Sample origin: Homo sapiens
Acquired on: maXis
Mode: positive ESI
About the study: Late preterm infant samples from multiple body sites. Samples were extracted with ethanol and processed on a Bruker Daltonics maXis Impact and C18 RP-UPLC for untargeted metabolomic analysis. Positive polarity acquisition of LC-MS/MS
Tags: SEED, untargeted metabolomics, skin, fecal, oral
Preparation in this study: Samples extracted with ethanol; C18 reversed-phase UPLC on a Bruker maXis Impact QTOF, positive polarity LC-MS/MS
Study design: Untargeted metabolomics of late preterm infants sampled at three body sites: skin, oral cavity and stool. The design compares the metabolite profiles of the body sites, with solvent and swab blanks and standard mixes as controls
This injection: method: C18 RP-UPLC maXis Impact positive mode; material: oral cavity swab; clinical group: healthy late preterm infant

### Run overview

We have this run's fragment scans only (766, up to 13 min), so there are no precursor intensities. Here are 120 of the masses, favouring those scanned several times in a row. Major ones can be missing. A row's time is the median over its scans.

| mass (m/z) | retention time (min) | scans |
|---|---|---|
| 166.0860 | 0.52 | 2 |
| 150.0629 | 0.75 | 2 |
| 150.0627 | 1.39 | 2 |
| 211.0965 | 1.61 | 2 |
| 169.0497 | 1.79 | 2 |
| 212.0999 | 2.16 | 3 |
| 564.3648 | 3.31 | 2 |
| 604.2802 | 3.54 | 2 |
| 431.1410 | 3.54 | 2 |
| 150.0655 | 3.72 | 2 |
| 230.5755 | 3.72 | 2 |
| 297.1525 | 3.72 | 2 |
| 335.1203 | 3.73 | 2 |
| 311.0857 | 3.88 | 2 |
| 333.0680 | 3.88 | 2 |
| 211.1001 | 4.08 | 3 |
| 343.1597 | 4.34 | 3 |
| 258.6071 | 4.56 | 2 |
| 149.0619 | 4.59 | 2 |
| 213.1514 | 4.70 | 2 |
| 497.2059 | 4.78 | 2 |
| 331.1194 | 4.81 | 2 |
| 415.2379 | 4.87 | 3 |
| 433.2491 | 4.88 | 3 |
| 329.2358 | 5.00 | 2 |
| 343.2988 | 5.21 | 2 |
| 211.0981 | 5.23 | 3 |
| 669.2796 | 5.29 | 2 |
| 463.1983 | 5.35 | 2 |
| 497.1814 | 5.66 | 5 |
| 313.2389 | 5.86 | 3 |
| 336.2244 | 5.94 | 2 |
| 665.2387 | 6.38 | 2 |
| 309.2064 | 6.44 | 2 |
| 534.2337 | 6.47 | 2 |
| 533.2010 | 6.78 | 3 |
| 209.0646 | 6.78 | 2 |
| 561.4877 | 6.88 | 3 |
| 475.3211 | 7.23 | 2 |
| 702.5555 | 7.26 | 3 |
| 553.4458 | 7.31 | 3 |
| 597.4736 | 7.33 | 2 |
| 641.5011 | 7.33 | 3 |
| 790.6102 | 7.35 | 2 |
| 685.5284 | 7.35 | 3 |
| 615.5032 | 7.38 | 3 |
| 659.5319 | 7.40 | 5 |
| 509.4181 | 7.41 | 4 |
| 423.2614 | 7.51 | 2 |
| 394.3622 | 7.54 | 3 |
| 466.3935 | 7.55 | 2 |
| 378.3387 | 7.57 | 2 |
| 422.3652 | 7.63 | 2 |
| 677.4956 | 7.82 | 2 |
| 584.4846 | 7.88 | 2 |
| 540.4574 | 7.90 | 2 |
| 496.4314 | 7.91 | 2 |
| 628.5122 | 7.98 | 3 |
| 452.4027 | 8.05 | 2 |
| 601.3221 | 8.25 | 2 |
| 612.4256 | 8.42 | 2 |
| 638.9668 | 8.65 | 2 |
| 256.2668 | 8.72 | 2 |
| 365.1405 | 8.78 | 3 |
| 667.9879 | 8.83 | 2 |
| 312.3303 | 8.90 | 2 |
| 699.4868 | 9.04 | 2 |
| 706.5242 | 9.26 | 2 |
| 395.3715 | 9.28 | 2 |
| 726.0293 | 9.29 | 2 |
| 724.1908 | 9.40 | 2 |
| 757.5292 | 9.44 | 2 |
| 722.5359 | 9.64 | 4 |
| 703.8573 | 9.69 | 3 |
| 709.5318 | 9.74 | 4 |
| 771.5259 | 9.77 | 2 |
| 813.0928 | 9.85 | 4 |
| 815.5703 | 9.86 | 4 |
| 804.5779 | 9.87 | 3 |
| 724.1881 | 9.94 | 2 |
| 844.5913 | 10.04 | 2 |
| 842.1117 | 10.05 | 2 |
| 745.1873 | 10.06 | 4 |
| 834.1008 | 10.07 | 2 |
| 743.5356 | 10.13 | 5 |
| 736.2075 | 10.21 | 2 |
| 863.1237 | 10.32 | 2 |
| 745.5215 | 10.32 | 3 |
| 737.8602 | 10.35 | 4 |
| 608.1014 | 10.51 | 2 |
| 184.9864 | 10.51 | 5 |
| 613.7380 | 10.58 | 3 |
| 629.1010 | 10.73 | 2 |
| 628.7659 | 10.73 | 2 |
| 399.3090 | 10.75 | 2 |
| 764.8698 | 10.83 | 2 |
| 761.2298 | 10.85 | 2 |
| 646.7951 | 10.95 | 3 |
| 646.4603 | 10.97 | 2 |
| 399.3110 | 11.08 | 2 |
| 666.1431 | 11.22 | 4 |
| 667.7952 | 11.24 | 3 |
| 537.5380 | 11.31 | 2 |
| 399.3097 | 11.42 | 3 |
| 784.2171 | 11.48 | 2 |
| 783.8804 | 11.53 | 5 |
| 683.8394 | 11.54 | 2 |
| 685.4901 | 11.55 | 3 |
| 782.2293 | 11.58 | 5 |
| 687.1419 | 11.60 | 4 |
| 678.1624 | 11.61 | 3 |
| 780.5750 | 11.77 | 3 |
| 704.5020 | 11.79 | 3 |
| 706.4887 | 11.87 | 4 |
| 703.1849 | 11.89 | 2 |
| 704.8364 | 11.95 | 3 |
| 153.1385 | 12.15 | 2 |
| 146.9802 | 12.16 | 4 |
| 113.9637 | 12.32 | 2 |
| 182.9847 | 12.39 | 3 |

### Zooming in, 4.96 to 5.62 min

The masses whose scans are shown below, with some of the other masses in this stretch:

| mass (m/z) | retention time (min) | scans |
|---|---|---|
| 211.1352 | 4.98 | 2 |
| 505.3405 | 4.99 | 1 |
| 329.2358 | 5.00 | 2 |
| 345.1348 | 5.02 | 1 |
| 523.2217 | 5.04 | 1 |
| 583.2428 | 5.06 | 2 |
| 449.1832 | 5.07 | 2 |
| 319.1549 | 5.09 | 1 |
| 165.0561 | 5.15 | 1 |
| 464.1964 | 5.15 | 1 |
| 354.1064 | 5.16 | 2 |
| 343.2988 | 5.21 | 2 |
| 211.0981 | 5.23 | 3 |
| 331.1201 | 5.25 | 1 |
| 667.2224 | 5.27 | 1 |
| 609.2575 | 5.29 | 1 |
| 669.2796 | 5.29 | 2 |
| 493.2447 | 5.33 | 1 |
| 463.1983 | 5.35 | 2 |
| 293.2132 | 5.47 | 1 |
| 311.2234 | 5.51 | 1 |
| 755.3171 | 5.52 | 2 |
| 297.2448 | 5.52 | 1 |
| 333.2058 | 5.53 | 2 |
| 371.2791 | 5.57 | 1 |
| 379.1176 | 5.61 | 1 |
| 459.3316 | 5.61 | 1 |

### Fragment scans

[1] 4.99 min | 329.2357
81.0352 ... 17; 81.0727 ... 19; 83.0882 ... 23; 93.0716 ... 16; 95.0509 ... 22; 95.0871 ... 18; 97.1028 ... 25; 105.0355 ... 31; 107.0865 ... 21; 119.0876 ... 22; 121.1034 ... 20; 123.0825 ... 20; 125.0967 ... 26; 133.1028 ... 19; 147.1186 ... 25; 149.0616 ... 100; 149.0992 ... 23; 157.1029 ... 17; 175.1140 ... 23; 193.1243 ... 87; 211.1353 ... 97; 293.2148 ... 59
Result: Ion formula probably C18H33O5+. Another ion of the same compound would help confirm this.
Peak assignments:
- m/z 293.2148 C18H29O3+ (2 H2O lost)
- m/z 211.1353 C12H19O3+ (C6H14O2 lost)
- m/z 175.1140 C12H15O+
- m/z 157.1029 C12H13+
- m/z 149.0616 C9H9O2+
- m/z 147.1186 C11H15+
- m/z 133.1028 C10H13+
- m/z 125.0967 C8H13O+
- m/z 123.0825 C8H11O+
- m/z 119.0876 C9H11+
- m/z 107.0865 C8H11+
- m/z 105.0355 C7H5O+
- m/z 97.1028 C7H13+
- m/z 95.0871 C7H11+
- m/z 95.0509 C6H7O+
- m/z 93.0716 C7H9+
- m/z 81.0352 C5H5O+

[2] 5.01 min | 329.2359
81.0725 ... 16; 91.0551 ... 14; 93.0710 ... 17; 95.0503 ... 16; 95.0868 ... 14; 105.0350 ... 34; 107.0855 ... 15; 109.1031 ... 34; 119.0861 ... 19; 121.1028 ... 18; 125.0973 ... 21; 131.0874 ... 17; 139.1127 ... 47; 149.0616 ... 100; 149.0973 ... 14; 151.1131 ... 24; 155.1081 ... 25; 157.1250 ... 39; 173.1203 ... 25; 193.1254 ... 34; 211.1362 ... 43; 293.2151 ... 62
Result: Tentatively the lipid FA 18:2;O3 (C18H32O5, [M+H]+).
Peak assignments:
- m/z 293.2151 C18H29O3+ (2 H2O lost)
- m/z 155.1081 C9H15O2+ (C9H18O3 lost)
- m/z 151.1131 C10H15O+ (C8H18O4 lost)
- m/z 149.0973 C10H13O+
- m/z 149.0616 C9H9O2+
- m/z 139.1127 C9H15O+ (C9H18O4 lost)
- m/z 131.0874 C10H11+
- m/z 125.0973 C8H13O+
- m/z 121.1028 C9H13+
- m/z 119.0861 C9H11+
- m/z 109.1031 C8H13+
- m/z 107.0855 C8H11+
- m/z 105.0350 C7H5O+
- m/z 95.0868 C7H11+
- m/z 95.0503 C6H7O+
- m/z 93.0710 C7H9+
- m/z 91.0551 C7H7+

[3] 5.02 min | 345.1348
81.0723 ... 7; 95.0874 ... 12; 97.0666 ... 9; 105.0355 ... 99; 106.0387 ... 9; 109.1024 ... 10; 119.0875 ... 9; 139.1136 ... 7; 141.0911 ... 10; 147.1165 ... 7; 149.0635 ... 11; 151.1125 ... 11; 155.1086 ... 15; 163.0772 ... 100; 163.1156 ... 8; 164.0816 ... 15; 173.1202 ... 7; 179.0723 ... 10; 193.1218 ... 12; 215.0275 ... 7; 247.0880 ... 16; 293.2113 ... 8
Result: Fragments with one fitting formula: 155.1086 C9H15O2+, 109.1024 C8H13+, 97.0666 C6H9O+, 95.0874 C7H11+.

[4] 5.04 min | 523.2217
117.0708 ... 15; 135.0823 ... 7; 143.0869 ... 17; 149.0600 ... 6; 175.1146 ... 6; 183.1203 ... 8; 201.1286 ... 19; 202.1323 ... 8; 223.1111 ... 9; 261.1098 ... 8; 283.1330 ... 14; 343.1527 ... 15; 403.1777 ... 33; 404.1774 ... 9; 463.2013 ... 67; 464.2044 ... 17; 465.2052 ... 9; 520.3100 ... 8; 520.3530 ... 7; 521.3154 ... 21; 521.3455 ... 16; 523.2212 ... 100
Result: C24H36NaO11+; most likely C24H36O11 as [M+Na]+. No structure assigned.
Peak assignments:
- m/z 523.2212 C24H36NaO11+ (precursor)
- m/z 463.2013 C24H31O9+
- m/z 343.1527 C18H24NaO5+ (C6H12O6 lost)
- m/z 201.1286 C14H17O+
- m/z 149.0600 C9H9O2+
- m/z 143.0869 C11H11+
- m/z 135.0823 C9H11O+
- m/z 117.0708 C9H9+

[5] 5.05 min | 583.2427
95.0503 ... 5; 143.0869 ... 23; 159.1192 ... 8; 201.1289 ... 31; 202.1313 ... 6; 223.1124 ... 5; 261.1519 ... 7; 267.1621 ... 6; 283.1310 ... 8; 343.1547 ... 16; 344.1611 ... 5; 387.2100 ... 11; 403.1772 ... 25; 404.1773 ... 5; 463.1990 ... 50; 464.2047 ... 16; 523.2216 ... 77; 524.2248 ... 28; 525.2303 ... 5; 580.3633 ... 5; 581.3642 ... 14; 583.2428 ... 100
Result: Ion formula probably C26H40NaO13+.
Peak assignments:
- m/z 583.2428 C26H40NaO13+ (precursor)
- m/z 403.1772 C20H28NaO7+ (C6H12O6 lost)
- m/z 343.1547 C18H24NaO5+
- m/z 267.1621 C15H23O4+
- m/z 261.1519 C16H21O3+
- m/z 201.1289 C14H17O+
- m/z 143.0869 C11H11+
- m/z 95.0503 C6H7O+

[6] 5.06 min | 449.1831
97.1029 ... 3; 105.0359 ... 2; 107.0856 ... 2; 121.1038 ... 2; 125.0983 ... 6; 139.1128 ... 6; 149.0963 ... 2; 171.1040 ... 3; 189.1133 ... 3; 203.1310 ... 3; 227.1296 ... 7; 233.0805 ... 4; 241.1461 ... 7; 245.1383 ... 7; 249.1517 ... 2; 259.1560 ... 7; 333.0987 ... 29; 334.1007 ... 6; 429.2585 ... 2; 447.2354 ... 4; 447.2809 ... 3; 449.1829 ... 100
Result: Ion formula probably C21H30NaO9+. This scan alone may not settle the call.
Peak assignments:
- m/z 449.1829 C21H30NaO9+ (precursor)
- m/z 333.0987 C15H18NaO7+ (C6H12O2 lost)
- m/z 259.1560 C13H23O5+ (C8H7NaO4 lost)
- m/z 249.1517 C15H21O3+
- m/z 241.1461 C13H21O4+
- m/z 227.1296 C12H19O4+
- m/z 189.1133 C9H17O4+
- m/z 149.0963 C10H13O+
- m/z 139.1128 C9H15O+
- m/z 107.0856 C8H11+
- m/z 97.1029 C7H13+

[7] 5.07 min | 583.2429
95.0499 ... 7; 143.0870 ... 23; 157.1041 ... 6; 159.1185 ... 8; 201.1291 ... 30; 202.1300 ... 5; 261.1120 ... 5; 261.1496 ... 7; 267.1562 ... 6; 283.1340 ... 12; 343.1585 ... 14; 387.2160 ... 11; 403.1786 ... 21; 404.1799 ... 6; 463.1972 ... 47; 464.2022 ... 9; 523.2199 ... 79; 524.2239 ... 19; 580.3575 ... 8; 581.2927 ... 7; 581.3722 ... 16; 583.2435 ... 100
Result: Ion formula probably C26H40NaO13+.
Peak assignments:
- m/z 583.2435 C26H40NaO13+ (precursor)
- m/z 403.1786 C15H31O12+ (C11H9NaO lost)
- m/z 343.1585 C13H27O10+
- m/z 267.1562 C13H24NaO4+
- m/z 201.1291 C14H17O+
- m/z 159.1185 C12H15+
- m/z 143.0870 C11H11+
- m/z 95.0499 C6H7O+

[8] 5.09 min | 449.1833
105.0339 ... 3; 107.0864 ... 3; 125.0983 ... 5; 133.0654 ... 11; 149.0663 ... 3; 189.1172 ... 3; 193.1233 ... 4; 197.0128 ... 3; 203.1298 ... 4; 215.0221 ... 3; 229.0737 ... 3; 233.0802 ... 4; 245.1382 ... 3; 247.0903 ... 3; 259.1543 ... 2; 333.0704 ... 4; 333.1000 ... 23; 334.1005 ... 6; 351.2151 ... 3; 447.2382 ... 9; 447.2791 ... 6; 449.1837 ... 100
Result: Ion formula probably C21H30NaO9+. This scan alone may not settle the call.

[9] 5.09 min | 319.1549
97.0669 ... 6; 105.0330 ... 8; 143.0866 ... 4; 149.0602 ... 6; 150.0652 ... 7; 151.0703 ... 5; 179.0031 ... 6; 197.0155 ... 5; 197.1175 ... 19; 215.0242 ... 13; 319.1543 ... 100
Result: C16H24NaO5+; most likely C16H24O5 as [M+Na]+. No structure assigned. Class: Benzene and substituted derivatives. This scan alone may not settle the call.
Structure candidates for C16H24O5 [M+Na]+, most likely first:
- 2-[2-(2-propoxyethoxy)ethoxy]ethyl benzoate, CCCOCCOCCOCCOC(=O)c1ccccc1 (in silico) 11%
- 2-[2-(2-propan-2-yloxyethoxy)ethoxy]ethyl benzoate, CC(C)OCCOCCOCCOC(=O)c1ccccc1 10%
- not listed 79%
Peak assignments:
- m/z 319.1543 C16H24NaO5+ (precursor)
- m/z 149.0602 C9H9O2+ (C7H15NaO3 lost)
- m/z 143.0866 C11H11+
- m/z 97.0669 C6H9O+

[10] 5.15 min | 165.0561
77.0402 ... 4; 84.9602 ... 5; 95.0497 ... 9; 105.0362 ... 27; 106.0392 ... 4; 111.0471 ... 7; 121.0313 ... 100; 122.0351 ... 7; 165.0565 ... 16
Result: Ion formula C9H9O3+; adduct and structure open. This scan alone may not settle the call. Some main peaks are unassigned, so the spectrum may be mixed.

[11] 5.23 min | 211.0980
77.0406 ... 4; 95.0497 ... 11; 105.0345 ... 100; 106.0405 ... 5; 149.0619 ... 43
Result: [M+H]+ of C11H14O4, probably 2-(2-Hydroxyethoxy)ethyl benzoate, O=C(OCCOCCO)c1ccccc1. Class: Benzene and substituted derivatives.
Structure candidates for C11H14O4 [M+H]+, most likely first:
- 2-(2-Hydroxyethoxy)ethyl benzoate, O=C(OCCOCCO)c1ccccc1 75%
- not listed 25%
Peak assignments:
- m/z 149.0619 C9H9O2+ (*CCOC(=O)c1ccccc1)
- m/z 105.0345 C7H5O+ benzoyl
- m/z 95.0497 C6H7O+ (C5H8O3 lost)
- m/z 77.0406 C6H5+ phenyl

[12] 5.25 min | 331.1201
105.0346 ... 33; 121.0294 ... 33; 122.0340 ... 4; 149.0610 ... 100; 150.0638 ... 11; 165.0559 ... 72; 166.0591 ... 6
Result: C18H19O6+; most likely C18H18O6 as [M+H]+. No structure assigned. Class: Benzene and substituted derivatives. This scan alone may not settle the call.
Structure candidates for C18H18O6 [M+H]+, most likely first:
- O=C(OCCOCCOC(=O)c1ccc(O)cc1)c1ccccc1 (in silico) 15%
- O=C(OCCOCCOC(=O)c1ccccc1O)c1ccccc1 (in silico) 6%
- not listed 79%
Peak assignments:
- m/z 165.0559 C9H9O3+ (C9H10O3 lost)
- m/z 149.0610 C9H9O2+ (C9H10O4 lost)
- m/z 121.0294 C7H5O2+
- m/z 105.0346 C7H5O+

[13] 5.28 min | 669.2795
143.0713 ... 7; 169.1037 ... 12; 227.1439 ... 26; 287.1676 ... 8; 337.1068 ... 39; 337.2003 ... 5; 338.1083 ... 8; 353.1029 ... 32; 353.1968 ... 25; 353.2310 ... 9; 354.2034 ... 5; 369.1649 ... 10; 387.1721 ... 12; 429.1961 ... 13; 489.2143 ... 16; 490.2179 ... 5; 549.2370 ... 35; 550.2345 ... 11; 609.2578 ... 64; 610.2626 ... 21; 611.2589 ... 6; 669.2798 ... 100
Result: Ion formula probably C30H46NaO15+.
Peak assignments:
- m/z 669.2798 C30H46NaO15+ (precursor)
- m/z 489.2143 C24H34NaO9+ (C6H12O6 lost)
- m/z 429.1961 C17H33O12+
- m/z 369.1649 C20H26NaO5+
- m/z 287.1676 C18H23O3+
- m/z 227.1439 C16H19O+
- m/z 143.0713 C7H11O3+

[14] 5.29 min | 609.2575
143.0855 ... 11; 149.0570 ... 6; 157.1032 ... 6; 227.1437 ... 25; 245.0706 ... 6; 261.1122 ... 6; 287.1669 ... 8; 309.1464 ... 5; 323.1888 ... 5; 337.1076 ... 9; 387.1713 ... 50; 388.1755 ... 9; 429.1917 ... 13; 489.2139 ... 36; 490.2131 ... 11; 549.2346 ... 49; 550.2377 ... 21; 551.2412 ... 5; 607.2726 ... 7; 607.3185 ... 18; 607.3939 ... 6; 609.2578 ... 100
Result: C28H42NaO13+; most likely C28H42O13 as [M+Na]+. No structure assigned. This scan alone may not settle the call.
Peak assignments:
- m/z 609.2578 C28H42NaO13+ (precursor)
- m/z 429.1917 C22H30NaO7+ (C6H12O6 lost)
- m/z 337.1076 C11H22NaO10+
- m/z 323.1888 C18H27O5+
- m/z 287.1669 C18H23O3+
- m/z 157.1032 C12H13+
- m/z 149.0570 C7H10NaO2+
- m/z 143.0855 C11H11+

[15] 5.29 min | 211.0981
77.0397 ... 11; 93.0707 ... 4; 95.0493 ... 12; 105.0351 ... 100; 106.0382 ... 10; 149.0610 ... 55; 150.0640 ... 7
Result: [M+H]+ of C11H14O4, probably 2-(2-Hydroxyethoxy)ethyl benzoate, O=C(OCCOCCO)c1ccccc1. Class: Benzene and substituted derivatives.
Structure candidates for C11H14O4 [M+H]+, most likely first:
- 2-(2-Hydroxyethoxy)ethyl benzoate, O=C(OCCOCCO)c1ccccc1 75%
- not listed 25%
Peak assignments:
- m/z 149.0610 C9H9O2+ (*CCOC(=O)c1ccccc1)
- m/z 105.0351 C7H5O+ benzoyl
- m/z 95.0493 C6H7O+ (C5H8O3 lost)
- m/z 77.0397 C6H5+ phenyl

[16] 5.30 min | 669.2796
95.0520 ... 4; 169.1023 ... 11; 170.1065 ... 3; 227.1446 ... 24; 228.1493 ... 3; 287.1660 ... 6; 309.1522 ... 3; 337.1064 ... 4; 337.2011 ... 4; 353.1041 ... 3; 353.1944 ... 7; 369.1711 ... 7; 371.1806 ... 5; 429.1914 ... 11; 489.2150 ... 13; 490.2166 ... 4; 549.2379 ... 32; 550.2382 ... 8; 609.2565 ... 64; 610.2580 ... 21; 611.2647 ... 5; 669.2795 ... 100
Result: Ion formula probably C30H46NaO15+. This scan alone may not settle the call.
Peak assignments:
- m/z 669.2795 C30H46NaO15+ (precursor)
- m/z 429.1914 C22H30NaO7+
- m/z 371.1806 C20H28NaO5+
- m/z 369.1711 C20H26NaO5+
- m/z 287.1660 C18H23O3+
- m/z 227.1446 C16H19O+
- m/z 169.1023 C13H13+

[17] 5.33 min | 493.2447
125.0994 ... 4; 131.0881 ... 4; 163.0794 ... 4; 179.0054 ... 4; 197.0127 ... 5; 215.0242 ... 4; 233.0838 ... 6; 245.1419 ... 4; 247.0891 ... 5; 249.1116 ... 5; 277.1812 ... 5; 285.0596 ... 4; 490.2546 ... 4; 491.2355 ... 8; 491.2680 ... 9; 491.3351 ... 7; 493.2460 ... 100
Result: Ion formula probably C24H38NaO9+. This scan alone may not settle the call.

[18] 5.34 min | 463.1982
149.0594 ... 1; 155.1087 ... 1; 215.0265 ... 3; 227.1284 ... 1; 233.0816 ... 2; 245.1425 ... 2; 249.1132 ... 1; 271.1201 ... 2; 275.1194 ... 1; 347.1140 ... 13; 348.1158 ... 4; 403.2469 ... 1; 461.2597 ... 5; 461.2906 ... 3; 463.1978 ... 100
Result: C22H32NaO9+; most likely C22H32O9 as [M+Na]+. No structure assigned. This scan alone may not settle the call.
Peak assignments:
- m/z 463.1978 C22H32NaO9+ (precursor)
- m/z 347.1140 C16H20NaO7+ (C6H12O2 lost)
- m/z 271.1201 C13H19O6+ (C9H13NaO3 lost)
- m/z 155.1087 C9H15O2+

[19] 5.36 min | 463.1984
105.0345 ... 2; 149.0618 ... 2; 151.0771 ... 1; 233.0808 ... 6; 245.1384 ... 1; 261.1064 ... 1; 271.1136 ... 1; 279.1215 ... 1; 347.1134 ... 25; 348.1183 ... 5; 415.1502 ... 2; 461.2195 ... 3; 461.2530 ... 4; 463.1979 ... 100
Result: Ion formula probably C22H32NaO9+. This scan alone may not settle the call.
Peak assignments:
- m/z 463.1979 C22H32NaO9+ (precursor)
- m/z 347.1134 C16H20NaO7+ (C6H12O2 lost)
- m/z 271.1136 C11H20NaO6+ (C11H12O3 lost)
- m/z 151.0771 C9H11O2+
- m/z 149.0618 C9H9O2+
- m/z 105.0345 C7H5O+

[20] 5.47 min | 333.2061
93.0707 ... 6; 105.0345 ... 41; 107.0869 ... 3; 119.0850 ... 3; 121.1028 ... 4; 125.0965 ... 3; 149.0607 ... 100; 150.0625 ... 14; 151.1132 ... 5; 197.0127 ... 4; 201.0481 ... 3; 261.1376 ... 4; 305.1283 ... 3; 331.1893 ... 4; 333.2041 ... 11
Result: Ion formula probably C20H29O4+. This scan alone may not settle the call.
Peak assignments:
- m/z 333.2041 C20H29O4+ (precursor)
- m/z 151.1132 C10H15O+ (C10H14O3 lost)
- m/z 149.0607 C9H9O2+ (C11H20O2 lost)
- m/z 121.1028 C9H13+
- m/z 105.0345 C7H5O+
- m/z 93.0707 C7H9+

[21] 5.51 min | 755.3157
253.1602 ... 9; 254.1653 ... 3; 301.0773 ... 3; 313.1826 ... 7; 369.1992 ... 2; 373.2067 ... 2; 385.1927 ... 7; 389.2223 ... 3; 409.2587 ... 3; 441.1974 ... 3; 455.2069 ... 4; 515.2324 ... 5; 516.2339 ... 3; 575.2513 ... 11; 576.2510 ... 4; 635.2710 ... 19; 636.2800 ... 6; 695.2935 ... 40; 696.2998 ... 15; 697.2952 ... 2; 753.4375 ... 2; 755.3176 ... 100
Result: Ion formula probably C34H52NaO17+.
Peak assignments:
- m/z 755.3176 C34H52NaO17+ (precursor)
- m/z 373.2067 C15H33O10+
- m/z 301.0773 C9H17O11+
- m/z 253.1602 C18H21O+

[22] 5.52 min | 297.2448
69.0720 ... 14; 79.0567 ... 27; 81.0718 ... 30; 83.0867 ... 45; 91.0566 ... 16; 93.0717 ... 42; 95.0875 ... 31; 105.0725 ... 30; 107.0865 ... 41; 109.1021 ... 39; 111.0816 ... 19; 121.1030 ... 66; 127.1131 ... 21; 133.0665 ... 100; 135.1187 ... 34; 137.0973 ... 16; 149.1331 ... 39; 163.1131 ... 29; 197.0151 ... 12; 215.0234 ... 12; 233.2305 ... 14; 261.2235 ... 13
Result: Ion formula probably C18H33O3+.
Peak assignments:
- m/z 261.2235 C18H29O+ (2 H2O lost)
- m/z 163.1131 C11H15O+
- m/z 149.1331 C11H17+ (C7H16O3 lost)
- m/z 137.0973 C9H13O+ (C9H20O2 lost)
- m/z 135.1187 C10H15+ (C8H18O3 lost)
- m/z 133.0665 C9H9O+
- m/z 127.1131 C8H15O+ (C10H18O2 lost)
- m/z 121.1030 C9H13+ (C9H20O3 lost)
- m/z 111.0816 C7H11O+ (C11H22O2 lost)
- m/z 109.1021 C8H13+ (C10H20O3 lost)
- m/z 107.0865 C8H11+ (C10H22O3 lost)
- m/z 95.0875 C7H11+
- m/z 93.0717 C7H9+
- m/z 83.0867 C6H11+
- m/z 81.0718 C6H9+

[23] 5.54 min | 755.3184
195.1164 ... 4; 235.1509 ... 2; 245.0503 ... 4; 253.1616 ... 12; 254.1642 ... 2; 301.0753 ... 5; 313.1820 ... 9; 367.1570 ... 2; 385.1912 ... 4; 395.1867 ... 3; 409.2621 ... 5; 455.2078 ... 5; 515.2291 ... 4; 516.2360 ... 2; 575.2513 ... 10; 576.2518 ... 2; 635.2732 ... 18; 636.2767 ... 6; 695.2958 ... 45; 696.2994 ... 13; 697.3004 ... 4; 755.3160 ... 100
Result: Ion formula probably C34H52NaO17+.
Peak assignments:
- m/z 755.3160 C34H52NaO17+ (precursor)
- m/z 409.2621 C23H37O6+
- m/z 313.1820 C20H25O3+
- m/z 301.0753 C9H17O11+
- m/z 253.1616 C18H21O+
- m/z 245.0503 C6H13O10+

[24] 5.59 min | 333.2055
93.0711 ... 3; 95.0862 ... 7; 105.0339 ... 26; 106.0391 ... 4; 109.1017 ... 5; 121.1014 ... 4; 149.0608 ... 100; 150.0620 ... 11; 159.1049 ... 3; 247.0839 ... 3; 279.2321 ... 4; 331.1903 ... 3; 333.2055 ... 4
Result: Ion formula probably C20H29O4+. This scan alone may not settle the call.
Peak assignments:
- m/z 333.2055 C20H29O4+ (precursor)
- m/z 149.0608 C9H9O2+ (C11H20O2 lost)
- m/z 109.1017 C8H13+
- m/z 105.0339 C7H5O+
- m/z 95.0862 C7H11+

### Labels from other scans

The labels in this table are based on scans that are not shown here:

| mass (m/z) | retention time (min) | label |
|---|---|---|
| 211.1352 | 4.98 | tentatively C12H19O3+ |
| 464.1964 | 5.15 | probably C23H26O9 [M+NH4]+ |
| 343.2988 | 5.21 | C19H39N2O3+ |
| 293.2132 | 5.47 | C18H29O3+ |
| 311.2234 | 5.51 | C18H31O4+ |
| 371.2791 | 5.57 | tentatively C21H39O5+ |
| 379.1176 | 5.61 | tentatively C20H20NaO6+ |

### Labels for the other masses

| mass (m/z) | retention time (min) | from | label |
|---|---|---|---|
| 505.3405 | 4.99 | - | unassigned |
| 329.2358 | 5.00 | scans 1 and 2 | tentatively FA 18:2;O3, C18H32O5 [M+H]+ |
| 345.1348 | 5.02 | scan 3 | unassigned |
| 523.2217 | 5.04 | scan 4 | probably C24H36O11 [M+Na]+ |
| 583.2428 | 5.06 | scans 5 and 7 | tentatively C26H40NaO13+ |
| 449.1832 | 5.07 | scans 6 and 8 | tentatively C21H30NaO9+ |
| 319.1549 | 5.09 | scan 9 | probably C16H24O5 [M+Na]+ |
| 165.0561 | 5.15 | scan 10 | probably C9H9O3+ (the spectrum may be mixed) |
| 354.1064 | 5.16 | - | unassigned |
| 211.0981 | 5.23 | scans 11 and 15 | likely 2-(2-Hydroxyethoxy)ethyl benzoate, C11H14O4 [M+H]+, usually a lab contaminant |
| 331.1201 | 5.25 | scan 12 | probably C18H18O6 [M+H]+ |
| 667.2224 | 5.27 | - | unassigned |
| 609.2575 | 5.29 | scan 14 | probably C28H42O13 [M+Na]+ |
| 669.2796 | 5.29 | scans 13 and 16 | tentatively C30H46NaO15+ |
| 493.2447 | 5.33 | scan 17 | tentatively C24H38NaO9+ |
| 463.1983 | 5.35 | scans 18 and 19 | probably C22H32O9 [M+Na]+ |
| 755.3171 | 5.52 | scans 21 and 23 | tentatively C34H52NaO17+ |
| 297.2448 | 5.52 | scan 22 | tentatively C18H33O3+ |
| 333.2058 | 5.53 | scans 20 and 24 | tentatively C20H29O4+ |
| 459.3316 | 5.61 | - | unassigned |